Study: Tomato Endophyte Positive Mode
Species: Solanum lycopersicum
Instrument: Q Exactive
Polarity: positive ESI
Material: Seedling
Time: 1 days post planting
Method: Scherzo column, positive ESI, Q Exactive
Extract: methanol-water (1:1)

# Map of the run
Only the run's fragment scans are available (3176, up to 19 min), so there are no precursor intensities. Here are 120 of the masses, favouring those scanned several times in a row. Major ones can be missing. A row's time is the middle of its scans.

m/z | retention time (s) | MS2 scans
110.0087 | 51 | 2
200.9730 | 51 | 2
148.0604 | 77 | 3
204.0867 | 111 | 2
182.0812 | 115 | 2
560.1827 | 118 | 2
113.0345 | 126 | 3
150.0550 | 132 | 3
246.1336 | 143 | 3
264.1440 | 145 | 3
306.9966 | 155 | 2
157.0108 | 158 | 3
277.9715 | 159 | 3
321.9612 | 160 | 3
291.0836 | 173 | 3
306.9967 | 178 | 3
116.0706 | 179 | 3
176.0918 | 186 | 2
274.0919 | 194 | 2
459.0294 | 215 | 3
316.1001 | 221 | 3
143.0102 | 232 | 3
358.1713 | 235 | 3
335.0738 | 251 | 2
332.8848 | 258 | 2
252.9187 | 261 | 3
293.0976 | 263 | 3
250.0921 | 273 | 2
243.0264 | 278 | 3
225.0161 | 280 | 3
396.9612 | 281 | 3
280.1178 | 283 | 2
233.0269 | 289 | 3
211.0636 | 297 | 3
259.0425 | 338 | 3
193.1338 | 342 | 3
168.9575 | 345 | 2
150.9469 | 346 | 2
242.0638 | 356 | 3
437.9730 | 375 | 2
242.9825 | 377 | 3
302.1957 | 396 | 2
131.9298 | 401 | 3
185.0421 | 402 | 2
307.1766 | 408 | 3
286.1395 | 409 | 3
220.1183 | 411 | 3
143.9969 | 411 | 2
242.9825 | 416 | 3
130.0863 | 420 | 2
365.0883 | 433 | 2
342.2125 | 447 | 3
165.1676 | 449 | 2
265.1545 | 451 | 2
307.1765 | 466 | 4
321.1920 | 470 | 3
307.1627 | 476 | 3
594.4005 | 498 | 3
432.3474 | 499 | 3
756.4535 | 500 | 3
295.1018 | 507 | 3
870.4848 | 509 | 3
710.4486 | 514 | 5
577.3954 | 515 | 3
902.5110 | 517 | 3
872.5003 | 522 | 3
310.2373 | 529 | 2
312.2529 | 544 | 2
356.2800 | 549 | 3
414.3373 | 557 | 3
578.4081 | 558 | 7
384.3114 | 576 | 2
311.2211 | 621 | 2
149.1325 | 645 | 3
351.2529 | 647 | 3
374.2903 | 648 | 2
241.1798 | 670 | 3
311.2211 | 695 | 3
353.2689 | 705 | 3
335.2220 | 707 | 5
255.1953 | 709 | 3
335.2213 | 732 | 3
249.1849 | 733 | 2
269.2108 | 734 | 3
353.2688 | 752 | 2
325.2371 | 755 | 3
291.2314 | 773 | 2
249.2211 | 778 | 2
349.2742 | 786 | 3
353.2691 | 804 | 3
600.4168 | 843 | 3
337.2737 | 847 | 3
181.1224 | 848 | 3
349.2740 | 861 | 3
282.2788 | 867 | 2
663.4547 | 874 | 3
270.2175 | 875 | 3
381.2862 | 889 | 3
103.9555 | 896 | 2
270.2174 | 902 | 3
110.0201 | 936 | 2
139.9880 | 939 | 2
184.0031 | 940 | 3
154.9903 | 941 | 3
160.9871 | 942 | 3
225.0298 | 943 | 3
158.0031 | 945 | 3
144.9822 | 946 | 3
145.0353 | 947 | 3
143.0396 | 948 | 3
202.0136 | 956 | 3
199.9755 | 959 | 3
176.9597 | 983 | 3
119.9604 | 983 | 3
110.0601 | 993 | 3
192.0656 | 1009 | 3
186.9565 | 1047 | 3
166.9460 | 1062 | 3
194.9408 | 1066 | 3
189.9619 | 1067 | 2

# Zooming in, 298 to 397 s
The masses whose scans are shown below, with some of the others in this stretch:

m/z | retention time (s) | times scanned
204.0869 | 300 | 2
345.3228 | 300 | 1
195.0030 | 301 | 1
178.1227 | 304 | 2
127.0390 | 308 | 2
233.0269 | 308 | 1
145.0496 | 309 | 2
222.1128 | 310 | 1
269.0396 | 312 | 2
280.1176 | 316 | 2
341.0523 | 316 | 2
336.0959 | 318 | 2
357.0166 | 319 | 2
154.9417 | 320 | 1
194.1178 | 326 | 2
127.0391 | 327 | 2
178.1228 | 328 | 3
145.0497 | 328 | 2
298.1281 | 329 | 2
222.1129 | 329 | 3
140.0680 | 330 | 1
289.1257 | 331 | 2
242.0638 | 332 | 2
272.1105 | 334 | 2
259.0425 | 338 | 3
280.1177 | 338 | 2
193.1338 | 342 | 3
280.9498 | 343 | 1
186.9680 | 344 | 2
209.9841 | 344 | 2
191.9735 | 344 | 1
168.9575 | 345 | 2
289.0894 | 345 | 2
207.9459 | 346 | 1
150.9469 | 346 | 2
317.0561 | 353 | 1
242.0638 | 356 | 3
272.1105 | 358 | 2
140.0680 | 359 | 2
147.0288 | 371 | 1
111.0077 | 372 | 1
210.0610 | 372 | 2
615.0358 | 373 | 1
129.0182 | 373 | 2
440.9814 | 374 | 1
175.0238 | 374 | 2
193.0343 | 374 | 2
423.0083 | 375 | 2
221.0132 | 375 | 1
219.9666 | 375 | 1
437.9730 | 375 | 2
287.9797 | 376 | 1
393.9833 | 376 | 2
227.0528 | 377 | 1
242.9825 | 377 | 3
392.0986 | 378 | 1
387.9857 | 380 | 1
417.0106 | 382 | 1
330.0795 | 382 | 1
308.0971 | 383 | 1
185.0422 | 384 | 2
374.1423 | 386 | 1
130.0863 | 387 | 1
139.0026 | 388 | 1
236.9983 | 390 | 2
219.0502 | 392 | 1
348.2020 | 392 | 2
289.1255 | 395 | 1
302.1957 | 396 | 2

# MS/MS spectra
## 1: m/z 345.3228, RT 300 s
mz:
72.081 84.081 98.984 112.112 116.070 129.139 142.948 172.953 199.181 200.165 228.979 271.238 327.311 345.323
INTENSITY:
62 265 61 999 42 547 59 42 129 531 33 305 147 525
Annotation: Likely formula C18H40N4O2 ([M+H]+, ion C18H41N4O2+).
Ranked candidates for C18H40N4O2 [M+H]+: 0.20 CCCCCC(O)CC(=O)NCCCNCCCCNCCCN (in silico); 0.80 other
Peaks: 72.081 C4H10N+; 84.081 C5H10N+; 112.112 C7H14N+; 116.070 C5H10NO2+; 129.139 C7H17N2+; 199.181 C11H23N2O+ (loss of C7H18N2O); 200.165 C11H22NO2+ (loss of C7H19N3); 271.238 C15H31N2O2+ (loss of C3H10N2); 327.311 C18H39N4O+ (loss of H2O); 345.323 precursor

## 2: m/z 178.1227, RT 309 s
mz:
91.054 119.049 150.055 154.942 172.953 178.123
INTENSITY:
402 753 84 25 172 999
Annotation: The ion is C11H16NO+.
Ranked candidates for C11H16NO [M]+: 0.12 [(E)-2-(4-hydroxyphenyl)ethenyl]-trimethylazanium, C[N+](C)(C)C=Cc1ccc(O)cc1; 0.10 trimethyl(phenacyl)azanium, C[N+](C)(C)CC(=O)c1ccccc1; 0.06 trimethyl-(4-methylbenzoyl)azanium, Cc1ccc(C(=O)[N+](C)(C)C)cc1; 0.05 (2-formylphenyl)methyl-trimethylazanium, C[N+](C)(C)Cc1ccccc1C=O; 0.67 other
Peaks: 91.054 C7H7+ (loss of C4H9NO); 119.049 C8H7O+ (loss of C3H9N); 178.123 precursor

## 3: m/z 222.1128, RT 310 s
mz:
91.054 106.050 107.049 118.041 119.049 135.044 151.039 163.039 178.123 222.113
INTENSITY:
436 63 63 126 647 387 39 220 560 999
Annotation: The ion is C12H16NO3+.
Peaks: 91.054 C7H7+ (loss of C5H9NO3); 106.050 C3H8NO3+ (loss of C9H8); 107.049 C7H7O+ (loss of C5H9NO2); 118.041 C8H6O+•; 119.049 C8H7O+ (loss of C4H9NO2); 135.044 C8H7O2+ (loss of C4H9NO); 151.039 C8H7O3+ (loss of C4H9N); 163.039 C9H7O3+ (loss of C3H9N); 178.123 C11H16NO+ (loss of CO2); 222.113 precursor

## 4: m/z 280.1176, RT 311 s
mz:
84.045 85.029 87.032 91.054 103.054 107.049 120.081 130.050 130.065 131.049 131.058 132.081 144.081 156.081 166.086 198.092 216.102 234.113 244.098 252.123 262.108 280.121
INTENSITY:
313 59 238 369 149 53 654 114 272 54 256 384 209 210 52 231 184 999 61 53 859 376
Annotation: The ion is C14H18NO5+.
Ranked candidates for C14H19NO6 [M+H-H2O]+: 0.27 O=C(O)C(Cc1ccccc1)NCC(=O)C(O)C(O)CO; 0.11 O=C(O)C(Cc1ccccc1)NCC1(O)OCC(O)C1O; 0.62 other
Peaks: 84.045 C4H6NO+ (loss of C10H12O4); 85.029 C4H5O2+ (loss of C10H13NO3); 91.054 C7H7+ (loss of C7H11NO5); 103.054 C8H7+ (loss of C6H11NO5); 107.049 C7H7O+ (loss of C7H11NO4); 120.081 C8H10N+ (loss of C6H8O5); 130.050 C5H8NO3+ (loss of C9H10O2); 130.065 C9H8N+ (loss of C5H10O5); 131.049 C9H7O+ (loss of C5H11NO4); 132.081 C9H10N+ (loss of C5H8O5); 144.081 C10H10N+ (loss of C4H8O5); 156.081 C11H10N+ (loss of C3H8O5); 166.086 C9H12NO2+ (loss of C5H6O3); 198.092 C13H12NO+; 216.102 C13H14NO2+ (loss of CH2O2 + H2O); 234.113 C13H16NO3+ (loss of CH2O2); 244.098 C14H14NO3+ (loss of 2 H2O); 252.123 C13H18NO4+ (loss of CO); 262.108 C14H16NO4+ (loss of H2O); 280.121 precursor

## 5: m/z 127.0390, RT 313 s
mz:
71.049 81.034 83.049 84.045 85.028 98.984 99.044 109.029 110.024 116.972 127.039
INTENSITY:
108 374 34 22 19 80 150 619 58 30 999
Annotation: The ion is C6H7O3+.
Peaks: 71.049 C4H7O+ (loss of C2O2); 81.034 C5H5O+ (loss of CH2O2); 83.049 C5H7O+ (loss of CO2); 99.044 C5H7O2+ (loss of CO); 109.029 C6H5O2+ (loss of H2O); 127.039 precursor

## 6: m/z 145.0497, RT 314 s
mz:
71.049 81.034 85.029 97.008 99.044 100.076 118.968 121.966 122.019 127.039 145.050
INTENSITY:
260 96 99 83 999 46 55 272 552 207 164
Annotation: The ion is C6H9O4+.
Peaks: 71.049 C4H7O+ (loss of C2H2O3); 81.034 C5H5O+ (loss of CH2O2 + H2O); 85.029 C4H5O2+ (loss of C2H4O2); 99.044 C5H7O2+ (loss of CH2O2); 127.039 C6H7O3+ (loss of H2O); 145.050 precursor

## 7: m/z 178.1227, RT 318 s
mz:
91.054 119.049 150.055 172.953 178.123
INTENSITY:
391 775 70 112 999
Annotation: The ion is C11H16NO+.
Ranked candidates for C11H16NO [M]+: 0.12 [(E)-2-(4-hydroxyphenyl)ethenyl]-trimethylazanium, C[N+](C)(C)C=Cc1ccc(O)cc1; 0.10 trimethyl(phenacyl)azanium, C[N+](C)(C)CC(=O)c1ccccc1; 0.06 trimethyl-(4-methylbenzoyl)azanium, Cc1ccc(C(=O)[N+](C)(C)C)cc1; 0.05 (2-formylphenyl)methyl-trimethylazanium, C[N+](C)(C)Cc1ccccc1C=O; 0.67 other
Peaks: 91.054 C7H7+ (loss of C4H9NO); 119.049 C8H7O+ (loss of C3H9N); 178.123 precursor

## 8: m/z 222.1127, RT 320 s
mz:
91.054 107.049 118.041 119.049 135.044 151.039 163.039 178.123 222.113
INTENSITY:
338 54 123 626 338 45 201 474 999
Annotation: The ion is C12H16NO3+.
Peaks: 91.054 C7H7+ (loss of C5H9NO3); 107.049 C7H7O+ (loss of C5H9NO2); 118.041 C8H6O+•; 119.049 C8H7O+ (loss of C4H9NO2); 135.044 C8H7O2+ (loss of C4H9NO); 151.039 C8H7O3+ (loss of C4H9N); 163.039 C9H7O3+ (loss of C3H9N); 178.123 C11H16NO+ (loss of CO2); 222.113 precursor

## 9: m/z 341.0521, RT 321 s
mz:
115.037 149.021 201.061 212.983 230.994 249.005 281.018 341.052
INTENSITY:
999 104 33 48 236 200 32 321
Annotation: Likely O=S(=O)(O)CC1OC(OCC(O)CO)C(O)C(O)C1O or a close isomer (C9H18O10S, [M+Na]+).
Peaks: 115.037 C3H8NaO3+; 249.005 C6H10NaO7S+ (loss of C3H8O3); 341.052 precursor

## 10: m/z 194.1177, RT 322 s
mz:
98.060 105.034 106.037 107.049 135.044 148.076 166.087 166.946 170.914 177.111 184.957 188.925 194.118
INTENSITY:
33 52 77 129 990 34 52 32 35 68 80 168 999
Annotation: The ion is C11H16NO2+.
Peaks: 105.034 C7H5O+ (loss of C4H11NO); 107.049 C7H7O+ (loss of C4H9NO); 135.044 C8H7O2+ (loss of C3H9N); 166.087 C9H12NO2+ (loss of C2H4); 194.118 precursor

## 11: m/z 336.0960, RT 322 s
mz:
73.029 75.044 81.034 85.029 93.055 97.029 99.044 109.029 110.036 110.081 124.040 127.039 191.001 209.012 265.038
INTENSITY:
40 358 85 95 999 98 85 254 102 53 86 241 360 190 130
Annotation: Appears at about the same time as scan 9, and together they fit one molecule, C9H18O10S, as [M+Na]+ there and [M+NH4]+ here. [M+NH4]+ of C9H18O10S; a weak lead is O=S(=O)(O)CC1OC(OCC(O)CO)C(O)C(O)C1O or something close to it.
Peaks: 73.029 C3H5O2+; 75.044 C3H7O2+; 81.034 C5H5O+; 85.029 C4H5O2+; 93.055 C3H9O3+; 97.029 C5H5O2+; 99.044 C5H7O2+; 109.029 C6H5O2+; 110.036 C6H6O2+•; 127.039 C6H7O3+; 191.001 C6H7O5S+; 209.012 C6H9O6S+; 265.038 C9H13O7S+

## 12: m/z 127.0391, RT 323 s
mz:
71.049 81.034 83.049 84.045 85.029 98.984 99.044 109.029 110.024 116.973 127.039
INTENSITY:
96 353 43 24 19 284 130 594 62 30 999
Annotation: The ion is C6H7O3+.
Peaks: 71.049 C4H7O+ (loss of C2O2); 81.034 C5H5O+ (loss of CH2O2); 83.049 C5H7O+ (loss of CO2); 99.044 C5H7O2+ (loss of CO); 109.029 C6H5O2+ (loss of H2O); 127.039 precursor

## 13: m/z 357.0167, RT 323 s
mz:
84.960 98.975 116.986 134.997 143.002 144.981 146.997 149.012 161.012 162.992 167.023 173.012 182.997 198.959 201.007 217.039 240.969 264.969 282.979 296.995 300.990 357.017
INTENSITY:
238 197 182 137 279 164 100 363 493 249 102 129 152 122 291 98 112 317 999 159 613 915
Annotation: Mass differences fit C2H4O2 to 296.995. No formula scored well. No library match.

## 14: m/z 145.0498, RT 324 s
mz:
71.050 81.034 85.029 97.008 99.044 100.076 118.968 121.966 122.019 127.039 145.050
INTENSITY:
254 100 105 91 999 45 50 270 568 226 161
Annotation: The ion is C6H9O4+.
Peaks: 71.050 C4H7O+ (loss of C2H2O3); 81.034 C5H5O+ (loss of CH2O2 + H2O); 85.029 C4H5O2+ (loss of C2H4O2); 99.044 C5H7O2+ (loss of CH2O2); 127.039 C6H7O3+ (loss of H2O); 145.050 precursor

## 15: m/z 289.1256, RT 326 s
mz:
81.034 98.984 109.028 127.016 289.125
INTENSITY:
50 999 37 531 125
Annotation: Fragments with one fitting formula: 81.034 C5H5O+. Tentative formulas, best first: C11H22NaO7+, score 0.51. Top candidate: [M+Na]+ of C11H22O7. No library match.

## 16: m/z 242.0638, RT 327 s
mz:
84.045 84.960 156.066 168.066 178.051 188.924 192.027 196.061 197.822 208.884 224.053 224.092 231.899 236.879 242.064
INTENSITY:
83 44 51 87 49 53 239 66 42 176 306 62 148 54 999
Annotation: Likely formula C8H13NO6 ([M+Na]+, ion C8H13NNaO6+).
Ranked candidates for C8H13NO6 [M+Na]+: 0.23 CC(=O)NC1C(=O)OC(CO)C(O)C1O; 0.10 2-[(2-methoxyacetyl)amino]pentanedioic acid, COCC(=O)NC(CCC(=O)O)C(=O)O; 0.67 other
Peaks: 84.045 C4H6NO+ (loss of C4H7NaO5); 156.066 C7H10NO3+ (loss of CH3NaO3); 168.066 C8H10NO3+; 224.053 C8H11NNaO5+ (loss of H2O); 242.064 precursor

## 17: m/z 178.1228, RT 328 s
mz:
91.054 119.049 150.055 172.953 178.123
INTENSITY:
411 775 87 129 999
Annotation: The ion is C11H16NO+.
Ranked candidates for C11H16NO [M]+: 0.12 [(E)-2-(4-hydroxyphenyl)ethenyl]-trimethylazanium, C[N+](C)(C)C=Cc1ccc(O)cc1; 0.10 trimethyl(phenacyl)azanium, C[N+](C)(C)CC(=O)c1ccccc1; 0.06 trimethyl-(4-methylbenzoyl)azanium, Cc1ccc(C(=O)[N+](C)(C)C)cc1; 0.05 (2-formylphenyl)methyl-trimethylazanium, C[N+](C)(C)Cc1ccccc1C=O; 0.67 other
Peaks: 91.054 C7H7+ (loss of C4H9NO); 119.049 C8H7O+ (loss of C3H9N); 178.123 precursor

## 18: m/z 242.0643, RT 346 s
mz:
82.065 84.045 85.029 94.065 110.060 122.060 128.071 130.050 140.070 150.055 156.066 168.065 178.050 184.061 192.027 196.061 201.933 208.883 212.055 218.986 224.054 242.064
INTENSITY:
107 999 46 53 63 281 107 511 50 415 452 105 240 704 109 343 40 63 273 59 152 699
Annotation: Ion formula probably C8H13NNaO6+. A better scan would help confirm this.
Peaks: 82.065 C5H8N+ (loss of C3H5NaO6); 84.045 C4H6NO+ (loss of C4H7NaO5); 85.029 C4H5O2+ (loss of C4H8NNaO4); 94.065 C6H8N+ (loss of C2H5NaO6); 110.060 C6H8NO+ (loss of C2H5NaO5); 122.060 C7H8NO+; 128.071 C6H10NO2+ (loss of C2H3NaO4); 130.050 C5H8NO3+ (loss of C3H5NaO3); 140.070 C7H10NO2+ (loss of CH3NaO4); 150.055 C8H8NO2+; 156.066 C7H10NO3+ (loss of CH3NaO3); 168.065 C8H10NO3+; 184.061 C8H10NO4+; 224.054 C8H11NNaO5+ (loss of H2O); 242.064 precursor

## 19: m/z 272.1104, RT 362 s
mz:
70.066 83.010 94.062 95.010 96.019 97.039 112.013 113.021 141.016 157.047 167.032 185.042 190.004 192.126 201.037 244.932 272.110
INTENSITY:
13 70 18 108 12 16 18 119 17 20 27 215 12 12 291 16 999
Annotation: Likely formula C10H19NO6 ([M+Na]+, ion C10H19NNaO6+).
Peaks: 70.066 C4H8N+; 83.010 C2H4NaO2+ (loss of C8H15NO4); 94.062 C4H9NNa+ (loss of C6H10O6); 95.010 C3H4NaO2+ (loss of C7H15NO4); 113.021 C3H6NaO3+ (loss of C7H13NO3); 141.016 C4H6NaO4+ (loss of C6H13NO2); 157.047 C5H10NaO4+ (loss of C5H9NO2); 167.032 C6H8NaO4+ (loss of C4H11NO2); 185.042 C6H10NaO5+ (loss of C4H9NO); 201.037 C6H10NaO6+ (loss of C4H9N); 272.110 precursor

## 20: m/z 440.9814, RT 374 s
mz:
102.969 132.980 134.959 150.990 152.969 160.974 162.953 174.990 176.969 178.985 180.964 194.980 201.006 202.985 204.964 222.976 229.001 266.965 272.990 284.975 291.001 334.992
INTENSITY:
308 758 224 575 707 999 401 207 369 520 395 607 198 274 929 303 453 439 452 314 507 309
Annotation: Reads as inorganic or metal-containing ion.

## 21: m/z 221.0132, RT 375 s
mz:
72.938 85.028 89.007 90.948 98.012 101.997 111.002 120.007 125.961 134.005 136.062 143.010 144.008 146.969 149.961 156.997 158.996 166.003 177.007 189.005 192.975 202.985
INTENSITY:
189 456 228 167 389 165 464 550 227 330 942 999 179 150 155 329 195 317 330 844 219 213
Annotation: Reads as calcium adduct ion (CaC6H12NO3Cl+).

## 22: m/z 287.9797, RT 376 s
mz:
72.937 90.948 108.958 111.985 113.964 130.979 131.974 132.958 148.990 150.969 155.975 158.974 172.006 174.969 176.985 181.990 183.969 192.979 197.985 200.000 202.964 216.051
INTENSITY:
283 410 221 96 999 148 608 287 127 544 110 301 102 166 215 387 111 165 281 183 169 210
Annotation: Reads as inorganic or metal-containing ion.

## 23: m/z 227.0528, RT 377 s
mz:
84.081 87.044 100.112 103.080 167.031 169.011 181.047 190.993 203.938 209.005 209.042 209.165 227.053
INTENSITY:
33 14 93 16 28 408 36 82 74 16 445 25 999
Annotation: Likely formula C8H12O6 ([M+Na]+, ion C8H12NaO6+).
Peaks: 167.031 C6H8NaO4+ (loss of C2H4O2); 169.011 C5H6NaO5+ (loss of C3H6O); 181.047 C7H10NaO4+ (loss of CH2O2); 209.042 C8H10NaO5+ (loss of H2O); 227.053 precursor

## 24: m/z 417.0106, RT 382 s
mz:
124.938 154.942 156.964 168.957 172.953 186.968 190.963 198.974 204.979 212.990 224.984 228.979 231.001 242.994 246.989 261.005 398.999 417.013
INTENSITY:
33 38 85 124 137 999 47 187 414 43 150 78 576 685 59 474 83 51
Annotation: Tentative formulas, best first: C15H9F3N2O7P+, score 0.20; C16H9ClF3N2O6+, score 0.20. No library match.

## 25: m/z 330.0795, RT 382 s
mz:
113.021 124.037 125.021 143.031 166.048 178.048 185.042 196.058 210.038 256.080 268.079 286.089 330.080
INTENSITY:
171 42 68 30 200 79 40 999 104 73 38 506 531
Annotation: Likely formula C11H17NO9 ([M+Na]+, ion C11H17NNaO9+). Another ion of the same compound would help confirm this.
Peaks: 113.021 C3H6NaO3+; 124.037 C4H7NNaO2+; 125.021 C4H6NaO3+; 166.048 C6H9NNaO3+ (loss of C5H8O6); 178.048 C7H9NNaO3+ (loss of C4H8O6); 196.058 C7H11NNaO4+ (loss of C4H6O5); 210.038 C7H9NNaO5+ (loss of C4H8O4); 256.080 C9H15NNaO6+ (loss of C2H2O3); 286.089 C10H17NNaO7+ (loss of CO2); 330.080 precursor

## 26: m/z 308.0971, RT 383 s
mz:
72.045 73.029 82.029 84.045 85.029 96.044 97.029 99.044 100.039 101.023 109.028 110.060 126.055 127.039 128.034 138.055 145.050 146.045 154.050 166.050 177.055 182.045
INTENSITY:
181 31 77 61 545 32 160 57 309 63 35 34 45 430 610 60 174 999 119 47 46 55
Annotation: Elutes with scan 25, and the two masses fit one molecule, C11H17NO9, as [M+Na]+ there and [M+H]+ here. That would make the ion C11H18NO9+.
Peaks: 72.045 C3H6NO+; 82.029 C4H4NO+; 84.045 C4H6NO+; 85.029 C4H5O2+; 97.029 C5H5O2+; 99.044 C5H7O2+; 100.039 C4H6NO2+; 101.023 C4H5O3+; 126.055 C6H8NO2+ (loss of C5H10O7); 127.039 C6H7O3+ (loss of C5H11NO6); 128.034 C5H6NO3+ (loss of C6H12O6); 138.055 C7H8NO2+ (loss of C4H10O7); 145.050 C6H9O4+ (loss of C5H9NO5); 146.045 C5H8NO4+ (loss of C6H10O5); 154.050 C7H8NO3+ (loss of C4H10O6); 166.050 C8H8NO3+; 177.055 C10H9O3+; 182.045 C8H8NO4+

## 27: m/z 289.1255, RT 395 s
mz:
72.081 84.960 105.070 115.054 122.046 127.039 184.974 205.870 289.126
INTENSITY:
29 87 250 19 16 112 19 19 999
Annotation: Fragments with one fitting formula: 115.054 C9H7+, 105.070 C8H9+, 72.081 C4H10N+. No formula scored well. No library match.

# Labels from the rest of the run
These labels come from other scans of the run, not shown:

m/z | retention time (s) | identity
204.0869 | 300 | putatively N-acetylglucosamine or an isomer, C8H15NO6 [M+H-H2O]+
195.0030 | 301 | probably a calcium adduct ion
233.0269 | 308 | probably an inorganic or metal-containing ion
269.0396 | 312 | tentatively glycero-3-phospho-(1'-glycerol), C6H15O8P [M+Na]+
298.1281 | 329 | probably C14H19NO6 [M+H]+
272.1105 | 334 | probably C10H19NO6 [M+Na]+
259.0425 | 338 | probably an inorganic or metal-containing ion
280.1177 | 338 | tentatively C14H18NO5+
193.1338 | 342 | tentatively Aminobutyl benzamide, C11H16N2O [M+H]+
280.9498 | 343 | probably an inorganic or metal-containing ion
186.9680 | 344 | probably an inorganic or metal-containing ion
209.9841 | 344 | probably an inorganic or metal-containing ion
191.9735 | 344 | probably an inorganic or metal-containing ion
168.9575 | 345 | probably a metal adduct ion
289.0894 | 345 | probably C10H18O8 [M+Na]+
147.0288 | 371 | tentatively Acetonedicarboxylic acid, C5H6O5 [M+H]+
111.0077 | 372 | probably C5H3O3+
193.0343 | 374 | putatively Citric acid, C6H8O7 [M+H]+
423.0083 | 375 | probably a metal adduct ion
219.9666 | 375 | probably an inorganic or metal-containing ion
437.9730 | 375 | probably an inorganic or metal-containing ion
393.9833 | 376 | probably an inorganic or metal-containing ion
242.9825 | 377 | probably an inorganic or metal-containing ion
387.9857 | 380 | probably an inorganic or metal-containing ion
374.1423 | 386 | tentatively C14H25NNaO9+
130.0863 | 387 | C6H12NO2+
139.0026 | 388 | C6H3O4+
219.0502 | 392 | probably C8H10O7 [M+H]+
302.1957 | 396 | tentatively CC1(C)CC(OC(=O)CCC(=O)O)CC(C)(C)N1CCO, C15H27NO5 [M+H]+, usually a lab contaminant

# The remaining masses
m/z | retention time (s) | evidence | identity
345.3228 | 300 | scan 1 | probably C18H40N4O2 [M+H]+
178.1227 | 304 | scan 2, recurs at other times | C11H16NO+ (perhaps background, or a peak's tail)
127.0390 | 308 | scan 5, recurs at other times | C6H7O3+ (perhaps background, or a peak's tail)
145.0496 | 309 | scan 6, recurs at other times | C6H9O4+ (perhaps background, or a peak's tail)
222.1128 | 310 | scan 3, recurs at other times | C12H16NO3+ (perhaps background, or a peak's tail)
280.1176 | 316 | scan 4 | C14H18NO5+
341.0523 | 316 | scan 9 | likely O=S(=O)(O)CC1OC(OCC(O)CO)C(O)C(O)C1O or an isomer, C9H18O10S [M+Na]+
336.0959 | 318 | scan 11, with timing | probably [M+NH4]+ of the molecule that gives 341.0523 (likely O=S(=O)(O)CC1OC(OCC(O)CO)C(O)C(O)C1O or an isomer)
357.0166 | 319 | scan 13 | not assigned
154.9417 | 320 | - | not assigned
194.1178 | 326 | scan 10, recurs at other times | C11H16NO2+ (perhaps background, or a peak's tail)
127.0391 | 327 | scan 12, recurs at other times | C6H7O3+ (perhaps background, or a peak's tail)
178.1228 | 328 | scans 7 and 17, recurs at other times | C11H16NO+ (perhaps background, or a peak's tail)
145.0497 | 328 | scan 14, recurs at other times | C6H9O4+ (perhaps background, or a peak's tail)
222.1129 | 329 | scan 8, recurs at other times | C12H16NO3+ (perhaps background, or a peak's tail)
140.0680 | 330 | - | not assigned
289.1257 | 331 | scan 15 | not assigned
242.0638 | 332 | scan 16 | probably C8H13NO6 [M+Na]+
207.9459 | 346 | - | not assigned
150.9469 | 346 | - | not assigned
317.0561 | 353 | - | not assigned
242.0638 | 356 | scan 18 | tentatively C8H13NNaO6+
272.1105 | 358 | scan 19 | probably C10H19NO6 [M+Na]+
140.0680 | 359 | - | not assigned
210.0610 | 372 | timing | probably [M+NH4]+ of the molecule that gives 193.0343 (putatively Citric acid)
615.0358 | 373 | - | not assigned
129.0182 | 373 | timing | probably [M+H-H2O]+ of the molecule that gives 147.0288 (tentatively Acetonedicarboxylic acid)
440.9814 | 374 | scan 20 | probably an inorganic or metal-containing ion
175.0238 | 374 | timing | probably [M+H-H2O]+ of the molecule that gives 193.0343 (putatively Citric acid)
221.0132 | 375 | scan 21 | probably a calcium adduct ion
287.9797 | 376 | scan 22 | probably an inorganic or metal-containing ion
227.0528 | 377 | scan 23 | probably C8H12O6 [M+Na]+
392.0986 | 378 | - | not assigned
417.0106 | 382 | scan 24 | not assigned
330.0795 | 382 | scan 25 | probably C11H17NO9 [M+Na]+
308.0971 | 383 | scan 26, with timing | probably [M+H]+ of the molecule that gives 330.0795 (C11H17NO9)
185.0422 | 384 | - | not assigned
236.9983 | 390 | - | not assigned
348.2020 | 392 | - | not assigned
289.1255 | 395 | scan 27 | not assigned

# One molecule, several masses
- At 316 s, 2 masses probably come from one molecule, likely O=S(=O)(O)CC1OC(OCC(O)CO)C(O)C(O)C1O or an isomer (C9H18O10S): 341.0523 [M+Na]+ and 336.0959 [M+NH4]+.
- At 371 s, 2 masses probably come from one molecule, tentatively Acetonedicarboxylic acid (C5H6O5): 147.0288 [M+H]+ and 129.0182 [M+H-H2O]+.
- At 374 s, 3 masses probably come from one molecule, putatively Citric acid (C6H8O7): 193.0343 [M+H]+, 210.0610 [M+NH4]+ and 175.0238 [M+H-H2O]+.
- At 382 s, 2 masses probably come from one molecule, C11H17NO9: 330.0795 [M+Na]+ and 308.0971 [M+H]+.